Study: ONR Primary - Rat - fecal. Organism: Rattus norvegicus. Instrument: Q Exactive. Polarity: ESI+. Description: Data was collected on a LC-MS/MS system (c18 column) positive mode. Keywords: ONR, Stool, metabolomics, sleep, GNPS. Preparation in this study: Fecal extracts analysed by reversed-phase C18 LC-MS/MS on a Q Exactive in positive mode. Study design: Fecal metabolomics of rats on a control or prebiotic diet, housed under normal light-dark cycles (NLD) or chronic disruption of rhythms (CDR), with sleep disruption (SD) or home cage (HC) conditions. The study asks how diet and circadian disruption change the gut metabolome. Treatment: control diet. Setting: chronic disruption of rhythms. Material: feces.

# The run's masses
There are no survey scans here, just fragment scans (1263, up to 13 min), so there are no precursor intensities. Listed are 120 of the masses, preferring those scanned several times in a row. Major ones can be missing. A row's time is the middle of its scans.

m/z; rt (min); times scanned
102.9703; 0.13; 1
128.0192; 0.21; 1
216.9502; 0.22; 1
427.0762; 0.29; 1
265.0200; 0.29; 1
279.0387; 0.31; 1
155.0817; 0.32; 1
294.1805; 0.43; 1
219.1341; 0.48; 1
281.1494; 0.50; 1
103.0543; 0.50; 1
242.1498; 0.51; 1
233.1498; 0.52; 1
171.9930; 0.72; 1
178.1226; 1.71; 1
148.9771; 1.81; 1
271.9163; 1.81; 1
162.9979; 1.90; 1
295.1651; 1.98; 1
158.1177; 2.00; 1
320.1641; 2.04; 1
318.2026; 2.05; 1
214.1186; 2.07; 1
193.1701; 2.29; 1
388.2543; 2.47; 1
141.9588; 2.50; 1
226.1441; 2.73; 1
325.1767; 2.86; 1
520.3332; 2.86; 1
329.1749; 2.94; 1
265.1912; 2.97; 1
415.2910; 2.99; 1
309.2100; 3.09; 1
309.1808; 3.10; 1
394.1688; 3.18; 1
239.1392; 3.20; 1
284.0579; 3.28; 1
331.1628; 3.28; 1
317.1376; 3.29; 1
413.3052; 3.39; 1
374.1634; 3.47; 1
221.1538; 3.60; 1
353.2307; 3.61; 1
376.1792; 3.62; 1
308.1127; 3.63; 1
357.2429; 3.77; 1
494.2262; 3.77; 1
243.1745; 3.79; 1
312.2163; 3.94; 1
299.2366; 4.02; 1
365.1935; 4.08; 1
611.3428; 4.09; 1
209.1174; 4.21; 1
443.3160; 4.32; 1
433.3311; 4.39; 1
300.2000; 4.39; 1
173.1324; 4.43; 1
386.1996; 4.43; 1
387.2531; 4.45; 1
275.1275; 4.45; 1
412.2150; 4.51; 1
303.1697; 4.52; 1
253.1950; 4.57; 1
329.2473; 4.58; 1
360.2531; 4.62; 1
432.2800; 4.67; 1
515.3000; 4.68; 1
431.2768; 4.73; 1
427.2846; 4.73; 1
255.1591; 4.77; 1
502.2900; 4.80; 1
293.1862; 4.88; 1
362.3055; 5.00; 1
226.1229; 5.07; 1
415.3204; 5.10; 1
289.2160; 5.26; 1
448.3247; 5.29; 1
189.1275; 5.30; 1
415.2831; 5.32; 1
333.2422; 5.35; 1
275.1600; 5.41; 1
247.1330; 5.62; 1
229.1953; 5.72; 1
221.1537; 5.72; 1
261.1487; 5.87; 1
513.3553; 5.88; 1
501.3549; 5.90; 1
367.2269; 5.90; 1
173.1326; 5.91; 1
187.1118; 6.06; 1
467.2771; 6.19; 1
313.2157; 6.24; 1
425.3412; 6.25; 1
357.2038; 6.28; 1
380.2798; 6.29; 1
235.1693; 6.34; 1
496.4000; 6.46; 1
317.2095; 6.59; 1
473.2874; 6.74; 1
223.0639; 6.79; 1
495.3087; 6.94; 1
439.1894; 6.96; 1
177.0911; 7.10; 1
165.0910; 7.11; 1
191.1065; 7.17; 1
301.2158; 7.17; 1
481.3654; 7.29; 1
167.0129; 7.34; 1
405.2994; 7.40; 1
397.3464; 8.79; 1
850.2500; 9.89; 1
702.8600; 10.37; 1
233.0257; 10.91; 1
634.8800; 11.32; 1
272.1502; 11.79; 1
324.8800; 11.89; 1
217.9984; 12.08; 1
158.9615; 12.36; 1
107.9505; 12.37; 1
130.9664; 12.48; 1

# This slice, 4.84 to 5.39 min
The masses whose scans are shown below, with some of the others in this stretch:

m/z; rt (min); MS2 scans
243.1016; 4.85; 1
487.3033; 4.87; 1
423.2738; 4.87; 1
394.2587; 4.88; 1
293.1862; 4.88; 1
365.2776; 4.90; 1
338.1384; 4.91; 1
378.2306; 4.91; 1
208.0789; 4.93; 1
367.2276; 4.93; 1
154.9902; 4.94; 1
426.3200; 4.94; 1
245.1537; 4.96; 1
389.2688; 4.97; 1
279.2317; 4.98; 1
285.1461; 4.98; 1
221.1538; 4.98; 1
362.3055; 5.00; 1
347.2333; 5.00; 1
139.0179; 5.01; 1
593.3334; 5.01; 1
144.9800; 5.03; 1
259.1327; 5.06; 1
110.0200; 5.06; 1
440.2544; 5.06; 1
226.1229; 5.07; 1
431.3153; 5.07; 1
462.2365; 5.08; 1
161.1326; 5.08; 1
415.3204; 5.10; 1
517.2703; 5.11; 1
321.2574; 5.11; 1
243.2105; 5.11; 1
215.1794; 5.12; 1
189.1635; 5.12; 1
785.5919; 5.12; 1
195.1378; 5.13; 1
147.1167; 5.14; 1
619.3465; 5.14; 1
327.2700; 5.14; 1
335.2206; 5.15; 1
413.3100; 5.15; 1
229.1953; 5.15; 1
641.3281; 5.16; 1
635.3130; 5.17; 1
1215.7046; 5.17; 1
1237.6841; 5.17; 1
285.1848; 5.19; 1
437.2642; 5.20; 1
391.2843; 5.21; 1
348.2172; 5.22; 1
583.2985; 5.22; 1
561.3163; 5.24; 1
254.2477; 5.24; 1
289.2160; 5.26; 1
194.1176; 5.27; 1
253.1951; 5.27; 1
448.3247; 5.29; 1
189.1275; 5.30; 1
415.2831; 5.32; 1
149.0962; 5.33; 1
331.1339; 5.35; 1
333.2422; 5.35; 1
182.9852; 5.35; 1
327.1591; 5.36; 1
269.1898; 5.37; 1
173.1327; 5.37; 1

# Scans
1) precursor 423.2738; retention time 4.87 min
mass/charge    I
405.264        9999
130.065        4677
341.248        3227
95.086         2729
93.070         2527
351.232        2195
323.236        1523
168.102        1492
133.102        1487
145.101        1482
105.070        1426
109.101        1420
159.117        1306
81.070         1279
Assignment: Ion C24H39O6+, likely [M+H]+ of C24H38O6; structure open. This scan alone may not settle the call.
Peak assignments:
  81.070: C6H9+
  93.070: C7H9+
  95.086: C7H11+
  105.070: C8H9+
  109.101: C8H13+
  133.102: C10H13+
  145.101: C11H13+
  159.117: C12H15+
  323.236: C23H31O+
  341.248: C23H33O2+
  351.232: C24H31O2+
  405.264: C24H37O5+ loss of H2O

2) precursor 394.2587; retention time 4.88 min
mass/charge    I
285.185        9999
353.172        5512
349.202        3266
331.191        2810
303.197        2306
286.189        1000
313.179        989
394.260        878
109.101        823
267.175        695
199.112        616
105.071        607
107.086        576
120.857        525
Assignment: Ion C22H36NO5+, likely [M+NH4]+ of C22H32O5; structure open.
Candidates for C22H32O5 [M+NH4]+, with the chance of each:
  CCOC1C=C(CCC2(C)C(C)CCC3(C)C(C(=O)O)=CCCC32)C(=O)O1 (7%)
  CCOC1OC(=O)C2=C1C1(C)CCC3C(C)(C(=O)O)CCCC3(C)C1CC2 (in silico) (4%)
  CCOC12CC3C(CCC4C(C)(C(=O)O)CCCC34C)C(C)C1=CC(=O)O2 (in silico) (3%)
  none of these (86%)
Peak assignments:
  105.071: C8H9+
  107.086: C8H11+
  109.101: C8H13+
  199.112: C14H15O+
  267.175: C19H23O+
  285.185: C19H25O2+
  303.197: C19H27O3+ loss of C3H9NO2
  313.179: C20H25O3+
  331.191: C20H27O4+
  349.202: C20H29O5+ loss of C2H7N
  394.260: C22H36NO5+ (precursor)

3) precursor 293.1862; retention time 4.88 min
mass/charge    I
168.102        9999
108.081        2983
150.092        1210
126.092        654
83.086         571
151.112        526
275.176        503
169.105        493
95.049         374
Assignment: The ion is C16H25N2O3+.
Peak assignments:
  83.086: C6H11+
  108.081: C7H10N+ loss of C9H15NO3
  126.092: C7H12NO+ loss of C9H13NO2
  150.092: C9H12NO+ loss of C7H13NO2
  151.112: C10H15O+ loss of C6H10N2O2
  168.102: C9H14NO2+ loss of C7H11NO
  275.176: C16H23N2O2+ loss of H2O

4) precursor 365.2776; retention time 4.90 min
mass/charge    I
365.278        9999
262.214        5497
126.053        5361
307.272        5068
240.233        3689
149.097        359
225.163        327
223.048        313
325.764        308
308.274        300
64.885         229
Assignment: Lauramidopropyl betaine, CCCCCCCCCCCC(=O)NCCC[N+](C)(C)CC(=O)[O-] or a close isomer (C19H38N2O3, [M+Na]+).
Peak assignments:
  126.053: C4H9NNaO2+
  149.097: C10H13O+
  240.233: C15H30NO+ loss of C4H8NNaO2
  262.214: C15H29NNaO+ loss of C4H9NO2
  307.272: C17H36N2NaO+ loss of C2H2O2
  365.278: C19H38N2NaO3+ (precursor)

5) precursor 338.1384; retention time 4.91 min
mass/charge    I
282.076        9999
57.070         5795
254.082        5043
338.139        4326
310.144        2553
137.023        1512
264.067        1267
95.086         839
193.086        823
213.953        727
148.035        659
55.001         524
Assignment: The ion is C20H20NO4+.
Peak assignments:
  57.070: C4H9+
  95.086: C7H11+
  137.023: C7H5O3+
  193.086: C11H13O3+ loss of C9H7NO
  254.082: C15H12NO3+ loss of C5H8O
  264.067: C16H10NO3+ loss of C4H10O
  282.076: C16H12NO4+ loss of C4H8
  310.144: C19H20NO3+ loss of CO
  338.139: C20H20NO4+ (precursor)

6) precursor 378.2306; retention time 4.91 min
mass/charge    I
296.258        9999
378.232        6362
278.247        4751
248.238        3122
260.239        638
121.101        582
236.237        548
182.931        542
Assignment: Candidate ion formulas, none certain: C18H36NO5S+, score 0.59. The first would be C18H35NO5S as [M+H]+. Under C18H36NO5S+: assigned product ions: 296.258 C18H34NO2+, 278.247 C18H32NO+, 248.238 C17H30N+, 236.237 C16H30N+, 121.101 C9H13+. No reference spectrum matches.

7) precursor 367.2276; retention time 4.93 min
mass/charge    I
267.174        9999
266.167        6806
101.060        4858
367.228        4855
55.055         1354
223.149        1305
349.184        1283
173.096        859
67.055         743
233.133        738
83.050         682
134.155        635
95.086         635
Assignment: Best ion formula, uncertain: C24H31O3+.
Peak assignments:
  55.055: C4H7+
  67.055: C5H7+
  83.050: C5H7O+
  95.086: C7H11+
  101.060: C5H9O2+
  173.096: C12H13O+ loss of C12H18O2
  223.149: C17H19+ loss of C7H12O3
  233.133: C18H17+ loss of C6H14O3
  266.167: C19H22O+•
  267.174: C19H23O+ loss of C5H8O2
  367.228: C24H31O3+ (precursor)

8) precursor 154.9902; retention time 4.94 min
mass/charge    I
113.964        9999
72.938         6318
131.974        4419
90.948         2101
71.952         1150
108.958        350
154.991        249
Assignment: Reads as inorganic or metal-containing ion.

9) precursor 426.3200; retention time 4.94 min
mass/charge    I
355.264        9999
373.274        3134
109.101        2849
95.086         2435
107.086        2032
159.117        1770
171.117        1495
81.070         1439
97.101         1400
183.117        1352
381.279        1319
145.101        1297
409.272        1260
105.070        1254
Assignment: Ion C24H44NO5+, likely [M+NH4]+ of C24H40O5; structure open.
Peak assignments:
  81.070: C6H9+
  95.086: C7H11+
  97.101: C7H13+
  105.070: C8H9+
  107.086: C8H11+
  109.101: C8H13+
  145.101: C11H13+
  159.117: C12H15+
  171.117: C13H15+
  183.117: C14H15+
  355.264: C24H35O2+
  373.274: C24H37O3+ loss of 2 H2O + NH3

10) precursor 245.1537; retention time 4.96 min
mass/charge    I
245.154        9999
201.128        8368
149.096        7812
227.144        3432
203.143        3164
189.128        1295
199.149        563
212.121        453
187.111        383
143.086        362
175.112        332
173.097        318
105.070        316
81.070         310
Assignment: The ion is C16H21O2+.
Peak assignments:
  143.086: C11H11+ loss of C5H10O2
  149.096: C10H13O+ loss of C6H8O
  187.111: C13H15O+ loss of C3H6O
  189.128: C13H17O+ loss of C3H4O
  199.149: C15H19+ loss of CH2O2
  201.128: C14H17O+ loss of C2H4O
  203.143: C14H19O+ loss of C2H2O
  227.144: C16H19O+ loss of H2O
  245.154: C16H21O2+ (precursor)

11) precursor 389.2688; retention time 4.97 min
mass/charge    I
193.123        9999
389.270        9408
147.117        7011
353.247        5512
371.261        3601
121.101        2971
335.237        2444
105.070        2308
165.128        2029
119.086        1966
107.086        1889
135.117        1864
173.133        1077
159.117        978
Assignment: Level 3: related to the [M+H-H2O]+ ion of Deoxycholic acid, CC(CCC(=O)O)C1CCC2C3CCC4CC(O)CCC4(C)C3CC(O)C12C, with +O -H2 (+13.9793 Da). Ion formula C24H37O4+. The link is tentative.
Peak assignments:
  105.070: C8H9+
  107.086: C8H11+
  119.086: C9H11+
  121.101: C9H13+
  135.117: C10H15+
  147.117: C11H15+
  159.117: C12H15+
  173.133: C13H17+
  193.123: C12H17O2+ loss of C12H20O2
  335.237: C24H31O+ loss of 3 H2O
  353.247: C24H33O2+ loss of 2 H2O
  389.270: C24H37O4+ (precursor)

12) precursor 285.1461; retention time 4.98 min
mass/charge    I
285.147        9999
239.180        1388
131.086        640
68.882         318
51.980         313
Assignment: The ion is C16H22NaO3+. Another ion of the same compound would help confirm this.

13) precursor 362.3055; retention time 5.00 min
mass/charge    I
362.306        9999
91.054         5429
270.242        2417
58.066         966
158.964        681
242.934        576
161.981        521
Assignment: Likely C[N+](C)(CCCCCCCCCCCCCC(=O)O)Cc1ccccc1 or a close isomer (C23H40NO2, [M]+). Class: Benzene and substituted derivatives.
Peak assignments:
  58.066: C3H8N+
  91.054: C7H7+
  270.242: C16H32NO2+ loss of C7H8
  362.306: C23H40NO2+ (precursor)

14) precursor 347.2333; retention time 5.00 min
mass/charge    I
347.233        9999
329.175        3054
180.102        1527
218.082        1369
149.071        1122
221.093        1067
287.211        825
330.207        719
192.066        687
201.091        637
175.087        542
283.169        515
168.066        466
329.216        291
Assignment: Ion C20H31N2O3+, likely [M+H]+ of C20H30N2O3; structure open.
Peak assignments:
  149.071: C8H9N2O+ loss of C12H22O2
  168.066: C8H10NO3+ loss of C12H21N
  175.087: C10H11N2O+ loss of C10H20O2
  180.102: C10H14NO2+ loss of C10H17NO
  192.066: C10H10NO3+ loss of C10H21N
  201.091: C13H13O2+ loss of C7H18N2O
  218.082: C12H12NO3+ loss of C8H19N
  221.093: C11H13N2O3+ loss of C9H18
  283.169: C19H23O2+
  330.207: C20H28NO3+ loss of NH3
  347.233: C20H31N2O3+ (precursor)

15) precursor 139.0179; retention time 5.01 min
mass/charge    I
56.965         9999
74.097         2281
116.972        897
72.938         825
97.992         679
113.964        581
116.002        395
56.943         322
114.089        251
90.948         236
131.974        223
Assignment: Reads as inorganic or metal-containing ion.

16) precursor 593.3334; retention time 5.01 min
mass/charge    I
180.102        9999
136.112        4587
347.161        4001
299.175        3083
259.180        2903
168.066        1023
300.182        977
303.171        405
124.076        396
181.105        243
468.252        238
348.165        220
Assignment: [M+H]+ of C33H44N4O6; best candidate, uncertain: Urobilinogen, CCC1=C(C)C(Cc2[nH]c(Cc3[nH]c(CC4NC(=O)C(C)=C4CC)c(C)c3CCC(=O)O)c(CCC(=O)O)c2C)NC1=O.
Candidates for C33H44N4O6 [M+H]+, with the chance of each:
  Urobilinogen, CCC1=C(C)C(Cc2[nH]c(Cc3[nH]c(CC4NC(=O)C(C)=C4CC)c(C)c3CCC(=O)O)c(CCC(=O)O)c2C)NC1=O (61%)
  CCC1=C(C)C(Cc2[nH]c(Cc3[nH]c(CC4NC(=O)C(CC)=C4C)c(C)c3CCC(=O)O)c(CCC(=O)O)c2C)NC1=O (8%)
  none of these (31%)
Peak assignments:
  136.112: C9H14N+
  168.066: C8H10NO3+
  180.102: C10H14NO2+
  259.180: C16H23N2O+
  299.175: C18H23N2O2+
  300.182: C15H26NO5+
  303.171: C17H23N2O3+
  347.161: C18H23N2O5+

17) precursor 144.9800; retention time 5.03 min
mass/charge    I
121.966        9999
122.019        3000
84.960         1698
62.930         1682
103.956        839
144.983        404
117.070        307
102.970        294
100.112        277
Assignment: Reads as inorganic or metal-containing ion.

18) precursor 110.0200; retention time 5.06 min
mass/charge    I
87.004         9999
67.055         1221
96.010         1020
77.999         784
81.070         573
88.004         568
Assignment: Formula: undetermined. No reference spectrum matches.

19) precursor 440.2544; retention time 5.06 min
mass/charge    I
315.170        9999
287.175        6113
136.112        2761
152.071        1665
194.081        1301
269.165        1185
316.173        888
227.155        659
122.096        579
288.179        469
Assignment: Candidate ion formulas, none certain: C25H34N3O4+, score 0.65. The first would be C25H33N3O4 as [M+H]+. Under C25H34N3O4+: fragments: 315.170 C18H23N2O3+, 287.175 C17H23N2O2+, 269.165 C17H21N2O+, 227.155 C15H19N2+, 194.081 C10H12NO3+, 152.071 C8H10NO2+, 136.112 C9H14N+, 122.096 C8H12N+. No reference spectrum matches.

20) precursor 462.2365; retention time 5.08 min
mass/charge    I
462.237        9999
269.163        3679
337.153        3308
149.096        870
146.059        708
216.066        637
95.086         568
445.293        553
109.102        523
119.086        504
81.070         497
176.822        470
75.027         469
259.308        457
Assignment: Fragments with one fitting formula: 119.086 C9H11+, 109.102 C8H13+, 95.086 C7H11+, 81.070 C6H9+. Candidate ion formulas, none certain: C25H33N3NaO4+, score 0.11. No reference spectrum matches.

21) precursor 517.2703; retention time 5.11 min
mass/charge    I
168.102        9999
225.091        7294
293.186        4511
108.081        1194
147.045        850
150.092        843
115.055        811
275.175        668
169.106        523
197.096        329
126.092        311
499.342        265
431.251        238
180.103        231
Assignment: Fragments with one fitting formula: 150.092 C9H12NO+, 115.055 C9H7+, 108.081 C7H10N+. Candidate ion formulas, none certain: C31H37N2O5+, score 0.36. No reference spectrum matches.

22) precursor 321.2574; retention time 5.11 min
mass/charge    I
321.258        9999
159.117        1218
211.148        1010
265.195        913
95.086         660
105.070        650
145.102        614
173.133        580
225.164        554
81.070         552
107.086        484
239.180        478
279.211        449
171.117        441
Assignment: Best ion formula, uncertain: C24H33+. This scan alone may not settle the call.
Candidates for C24H36O2 [M+H-2H2O]+, with the chance of each:
  CC12CCC(O)CC1=CC(O)C1C2CCC2(C)C(C3=CCCC3)CCC12 (26%)
  CC#CC(C)(O)C1CCC2C3CC=C4CC(O)CCC4(C)C3CCC21C (5%)
  CC12CCC(C3=CCCC3)CC1=CC(O)C1C2CCC2(C)C(O)CCC12 (5%)
  C=CCC1(O)CC2C3CC=C4CC(O)CCC4(C)C3CCC2(C)C1=CC (3%)
  none of these (61%)
Peak assignments:
  81.070: C6H9+
  95.086: C7H11+
  105.070: C8H9+
  107.086: C8H11+
  145.102: C11H13+ loss of C13H20
  159.117: C12H15+ loss of C12H18
  171.117: C13H15+ loss of C11H18
  173.133: C13H17+ loss of C11H16
  211.148: C16H19+ loss of C8H14
  225.164: C17H21+ loss of C7H12
  239.180: C18H23+ loss of C6H10
  265.195: C20H25+ loss of C4H8
  279.211: C21H27+ loss of C3H6
  321.258: C24H33+ (precursor)

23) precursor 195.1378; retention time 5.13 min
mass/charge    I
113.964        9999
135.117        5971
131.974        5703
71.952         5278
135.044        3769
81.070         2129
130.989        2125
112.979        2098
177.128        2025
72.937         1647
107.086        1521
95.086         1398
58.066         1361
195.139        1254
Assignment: The ion is C12H19O2+. This scan alone may not settle the call. Much of the strong signal is not assigned to this ion.

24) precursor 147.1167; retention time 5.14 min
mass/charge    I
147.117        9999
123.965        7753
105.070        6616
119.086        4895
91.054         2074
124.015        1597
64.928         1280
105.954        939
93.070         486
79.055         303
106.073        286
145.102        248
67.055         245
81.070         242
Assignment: Best ion formula, uncertain: C11H15+.
Peak assignments:
  91.054: C7H7+ loss of C4H8
  93.070: C7H9+ loss of C4H6
  105.070: C8H9+ loss of C3H6
  119.086: C9H11+ loss of C2H4
  147.117: C11H15+ (precursor)

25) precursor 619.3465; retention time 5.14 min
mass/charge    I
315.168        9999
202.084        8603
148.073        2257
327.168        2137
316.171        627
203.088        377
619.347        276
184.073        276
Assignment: [M+Na]+ of C33H48N4O6, probably Stercobilinogen, CCC1C(=O)NC(Cc2[nH]c(Cc3[nH]c(CC4NC(=O)C(C)C4CC)c(C)c3CCC(=O)O)c(CCC(=O)O)c2C)C1C.
Candidates for C33H48N4O6 [M+Na]+, with the chance of each:
  Stercobilinogen, CCC1C(=O)NC(Cc2[nH]c(Cc3[nH]c(CC4NC(=O)C(C)C4CC)c(C)c3CCC(=O)O)c(CCC(=O)O)c2C)C1C (77%)
  none of these (23%)
Peak assignments:
  148.073: C7H11NNaO+
  202.084: C10H13NNaO2+
  619.347: C33H48N4NaO6+ (precursor)

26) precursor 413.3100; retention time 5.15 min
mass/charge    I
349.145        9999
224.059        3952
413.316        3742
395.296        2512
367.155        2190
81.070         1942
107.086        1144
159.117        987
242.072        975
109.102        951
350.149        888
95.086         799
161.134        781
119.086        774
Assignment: Fragments with one fitting formula: 159.117 C12H15+, 119.086 C9H11+, 109.102 C8H13+, 107.086 C8H11+, 95.086 C7H11+, 81.070 C6H9+. Formula: undetermined. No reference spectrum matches.

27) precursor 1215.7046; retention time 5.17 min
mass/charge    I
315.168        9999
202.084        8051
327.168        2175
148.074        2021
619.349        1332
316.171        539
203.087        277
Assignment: Appears at about the same time as scan 25, and together they fit one molecule, C33H48N4O6, as [M+Na]+ there and [2M+Na]+ here. The ion is then C66H96N8NaO12+.
Peak assignments:
  148.074: C7H11NNaO+

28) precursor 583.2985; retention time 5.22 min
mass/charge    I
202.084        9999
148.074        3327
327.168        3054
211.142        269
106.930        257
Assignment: Candidate ion formulas, none certain: C30H44N2NaO8+, score 0.33. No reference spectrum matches.

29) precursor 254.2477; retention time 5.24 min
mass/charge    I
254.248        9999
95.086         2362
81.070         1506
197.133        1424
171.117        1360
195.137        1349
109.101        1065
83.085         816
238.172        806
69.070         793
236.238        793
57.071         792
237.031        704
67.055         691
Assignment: Ion C16H32NO+, likely [M+H]+ of C16H31NO; structure open.
Peak assignments:
  57.071: C4H9+ loss of C12H23NO
  67.055: C5H7+ loss of C11H25NO
  69.070: C5H9+ loss of C11H23NO
  81.070: C6H9+ loss of C10H23NO
  83.085: C6H11+ loss of C10H21NO
  95.086: C7H11+ loss of C9H21NO
  109.101: C8H13+ loss of C8H19NO
  236.238: C16H30N+ loss of H2O
  254.248: C16H32NO+ (precursor)

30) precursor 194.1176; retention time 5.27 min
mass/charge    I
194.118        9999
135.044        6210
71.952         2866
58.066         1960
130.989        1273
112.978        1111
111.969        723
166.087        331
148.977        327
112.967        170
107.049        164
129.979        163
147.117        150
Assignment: Ion C11H16NO2+, likely [M]+ of C11H16NO2; structure open.
Candidates for C11H16NO2 [M]+, with the chance of each:
  (4-carboxyphenyl)methyl-trimethylazanium, C[N+](C)(C)Cc1ccc(C(=O)O)cc1 (48%)
  (3-carboxyphenyl)methyl-trimethylazanium, C[N+](C)(C)Cc1cccc(C(=O)O)c1 (3%)
  none of these (49%)
Peak assignments:
  58.066: C3H8N+ loss of C8H8O2
  135.044: C8H7O2+ loss of C3H9N
  166.087: C9H12NO2+ loss of C2H4
  194.118: C11H16NO2+ (precursor)

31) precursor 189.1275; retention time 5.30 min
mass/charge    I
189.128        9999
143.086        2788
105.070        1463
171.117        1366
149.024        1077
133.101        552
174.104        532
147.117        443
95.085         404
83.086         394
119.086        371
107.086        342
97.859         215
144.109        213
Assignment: The ion is C13H17O+. This scan alone may not settle the call.
Peak assignments:
  83.086: C6H11+ loss of C7H6O
  95.085: C7H11+ loss of C6H6O
  105.070: C8H9+ loss of C5H8O
  107.086: C8H11+ loss of C5H6O
  119.086: C9H11+ loss of C4H6O
  133.101: C10H13+ loss of C3H4O
  143.086: C11H11+ loss of C2H6O
  147.117: C11H15+ loss of C2H2O
  171.117: C13H15+ loss of H2O
  174.104: C12H14O+•
  189.128: C13H17O+ (precursor)

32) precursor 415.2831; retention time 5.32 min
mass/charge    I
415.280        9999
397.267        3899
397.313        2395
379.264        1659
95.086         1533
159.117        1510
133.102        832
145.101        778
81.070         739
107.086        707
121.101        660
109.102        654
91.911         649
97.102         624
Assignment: Losses from the precursor: 2 H2O to 379.264. Fragments with one fitting formula: 159.117 C12H15+, 145.101 C11H13+, 133.102 C10H13+, 121.101 C9H13+, 109.102 C8H13+, 107.086 C8H11+, 97.102 C7H13+, 95.086 C7H11+, 81.070 C6H9+. Formula: undetermined. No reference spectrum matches.

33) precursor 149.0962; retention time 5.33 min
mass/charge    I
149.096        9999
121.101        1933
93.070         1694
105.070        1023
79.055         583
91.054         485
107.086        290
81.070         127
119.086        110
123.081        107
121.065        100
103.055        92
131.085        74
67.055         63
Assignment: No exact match. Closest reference: Safranal, CC1=C(C=O)C(C)(C)CC=C1 ([M+H]+ 151.1117), shifted by -2.0157 (-H2). Likely C10H12O, observed as [M+H]+. Likely change: two fewer hydrogens (one more ring or double bond). The link is tentative.
Peak assignments:
  67.055: C5H7+ loss of C5H6O
  79.055: C6H7+ loss of C4H6O
  81.070: C6H9+ loss of C4H4O
  91.054: C7H7+ loss of C3H6O
  93.070: C7H9+ loss of C3H4O
  103.055: C8H7+ loss of C2H6O
  105.070: C8H9+ loss of C2H4O
  107.086: C8H11+ loss of C2H2O
  119.086: C9H11+ loss of CH2O
  121.065: C8H9O+ loss of C2H4
  121.101: C9H13+ loss of CO
  123.081: C8H11O+ loss of C2H2
  131.085: C10H11+ loss of H2O
  149.096: C10H13O+ (precursor)

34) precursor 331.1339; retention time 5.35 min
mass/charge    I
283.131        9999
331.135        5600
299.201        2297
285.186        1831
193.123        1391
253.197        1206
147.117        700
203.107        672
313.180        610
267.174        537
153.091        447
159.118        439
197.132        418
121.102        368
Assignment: Losses from the precursor: CH4S to 283.131. Fragments with one fitting formula: 147.117 C11H15+. Formula: undetermined. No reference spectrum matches.

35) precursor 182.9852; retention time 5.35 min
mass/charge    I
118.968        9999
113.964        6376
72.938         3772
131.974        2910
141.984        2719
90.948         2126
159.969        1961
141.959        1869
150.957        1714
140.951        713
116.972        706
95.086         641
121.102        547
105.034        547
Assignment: Reads as inorganic or metal-containing ion.

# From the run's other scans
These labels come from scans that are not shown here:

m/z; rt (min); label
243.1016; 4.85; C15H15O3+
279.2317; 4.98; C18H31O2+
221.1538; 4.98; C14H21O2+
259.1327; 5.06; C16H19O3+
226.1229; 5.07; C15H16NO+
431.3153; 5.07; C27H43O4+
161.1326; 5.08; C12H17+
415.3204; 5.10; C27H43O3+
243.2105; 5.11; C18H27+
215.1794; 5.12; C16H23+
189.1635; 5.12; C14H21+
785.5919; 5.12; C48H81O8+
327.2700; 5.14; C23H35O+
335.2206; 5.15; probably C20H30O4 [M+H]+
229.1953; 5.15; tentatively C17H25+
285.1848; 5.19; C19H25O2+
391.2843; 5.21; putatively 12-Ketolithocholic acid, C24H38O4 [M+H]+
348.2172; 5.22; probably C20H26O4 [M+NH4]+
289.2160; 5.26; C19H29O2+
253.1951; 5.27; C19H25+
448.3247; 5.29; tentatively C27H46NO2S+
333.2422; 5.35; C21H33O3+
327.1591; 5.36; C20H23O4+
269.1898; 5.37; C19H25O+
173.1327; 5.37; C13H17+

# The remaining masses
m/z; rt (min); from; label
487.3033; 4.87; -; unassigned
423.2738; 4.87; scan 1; probably C24H38O6 [M+H]+
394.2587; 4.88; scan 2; probably C22H32O5 [M+NH4]+
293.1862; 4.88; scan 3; C16H25N2O3+
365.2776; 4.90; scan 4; Lauramidopropyl betaine or an isomer, C19H38N2O3 [M+Na]+, usually a lab contaminant
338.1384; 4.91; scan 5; C20H20NO4+
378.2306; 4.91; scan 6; unassigned
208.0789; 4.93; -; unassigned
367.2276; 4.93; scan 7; tentatively C24H31O3+
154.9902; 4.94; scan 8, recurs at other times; probably an inorganic or metal-containing ion (perhaps background, or a peak's tail)
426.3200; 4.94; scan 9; probably C24H40O5 [M+NH4]+
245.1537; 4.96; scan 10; C16H21O2+
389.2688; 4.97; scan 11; C24H37O4+
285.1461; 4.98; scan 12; probably C16H22NaO3+
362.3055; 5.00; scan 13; likely C[N+](C)(CCCCCCCCCCCCCC(=O)O)Cc1ccccc1 or an isomer, C23H40NO2 [M]+
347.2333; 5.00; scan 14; probably C20H30N2O3 [M+H]+
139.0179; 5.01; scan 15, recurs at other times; probably an inorganic or metal-containing ion (perhaps background, or a peak's tail)
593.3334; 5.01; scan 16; tentatively Urobilinogen, C33H44N4O6 [M+H]+
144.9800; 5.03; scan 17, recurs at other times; probably an inorganic or metal-containing ion (perhaps background, or a peak's tail)
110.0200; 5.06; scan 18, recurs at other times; unassigned (perhaps background, or a peak's tail)
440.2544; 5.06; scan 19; unassigned
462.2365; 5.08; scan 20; unassigned
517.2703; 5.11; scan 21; unassigned
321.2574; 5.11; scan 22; tentatively C24H33+
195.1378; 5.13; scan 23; probably C12H19O2+ (the spectrum may be mixed)
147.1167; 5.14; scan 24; tentatively C11H15+
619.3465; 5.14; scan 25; likely Stercobilinogen, C33H48N4O6 [M+Na]+
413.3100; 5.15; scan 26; unassigned
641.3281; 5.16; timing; probably [M+2Na-H]+ of the molecule that gives 619.3465 (likely Stercobilinogen)
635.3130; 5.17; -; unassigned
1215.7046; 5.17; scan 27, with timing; probably [2M+Na]+ of the molecule that gives 619.3465 (likely Stercobilinogen)
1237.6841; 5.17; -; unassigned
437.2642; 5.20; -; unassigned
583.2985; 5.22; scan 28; unassigned
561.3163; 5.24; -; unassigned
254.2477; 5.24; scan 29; probably C16H31NO [M+H]+
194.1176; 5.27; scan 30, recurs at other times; probably C11H16NO2 [M]+ (perhaps background, or a peak's tail)
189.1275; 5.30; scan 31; probably C13H17O+
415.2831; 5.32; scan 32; unassigned
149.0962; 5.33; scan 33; probably C10H12O [M+H]+
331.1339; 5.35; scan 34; unassigned
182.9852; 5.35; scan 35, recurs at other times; probably an inorganic or metal-containing ion (perhaps background, or a peak's tail)

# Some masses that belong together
- At 5.14 min, 3 masses probably come from one molecule, likely Stercobilinogen (C33H48N4O6): 619.3465 [M+Na]+, 641.3281 [M+2Na-H]+ and 1215.7046 [2M+Na]+.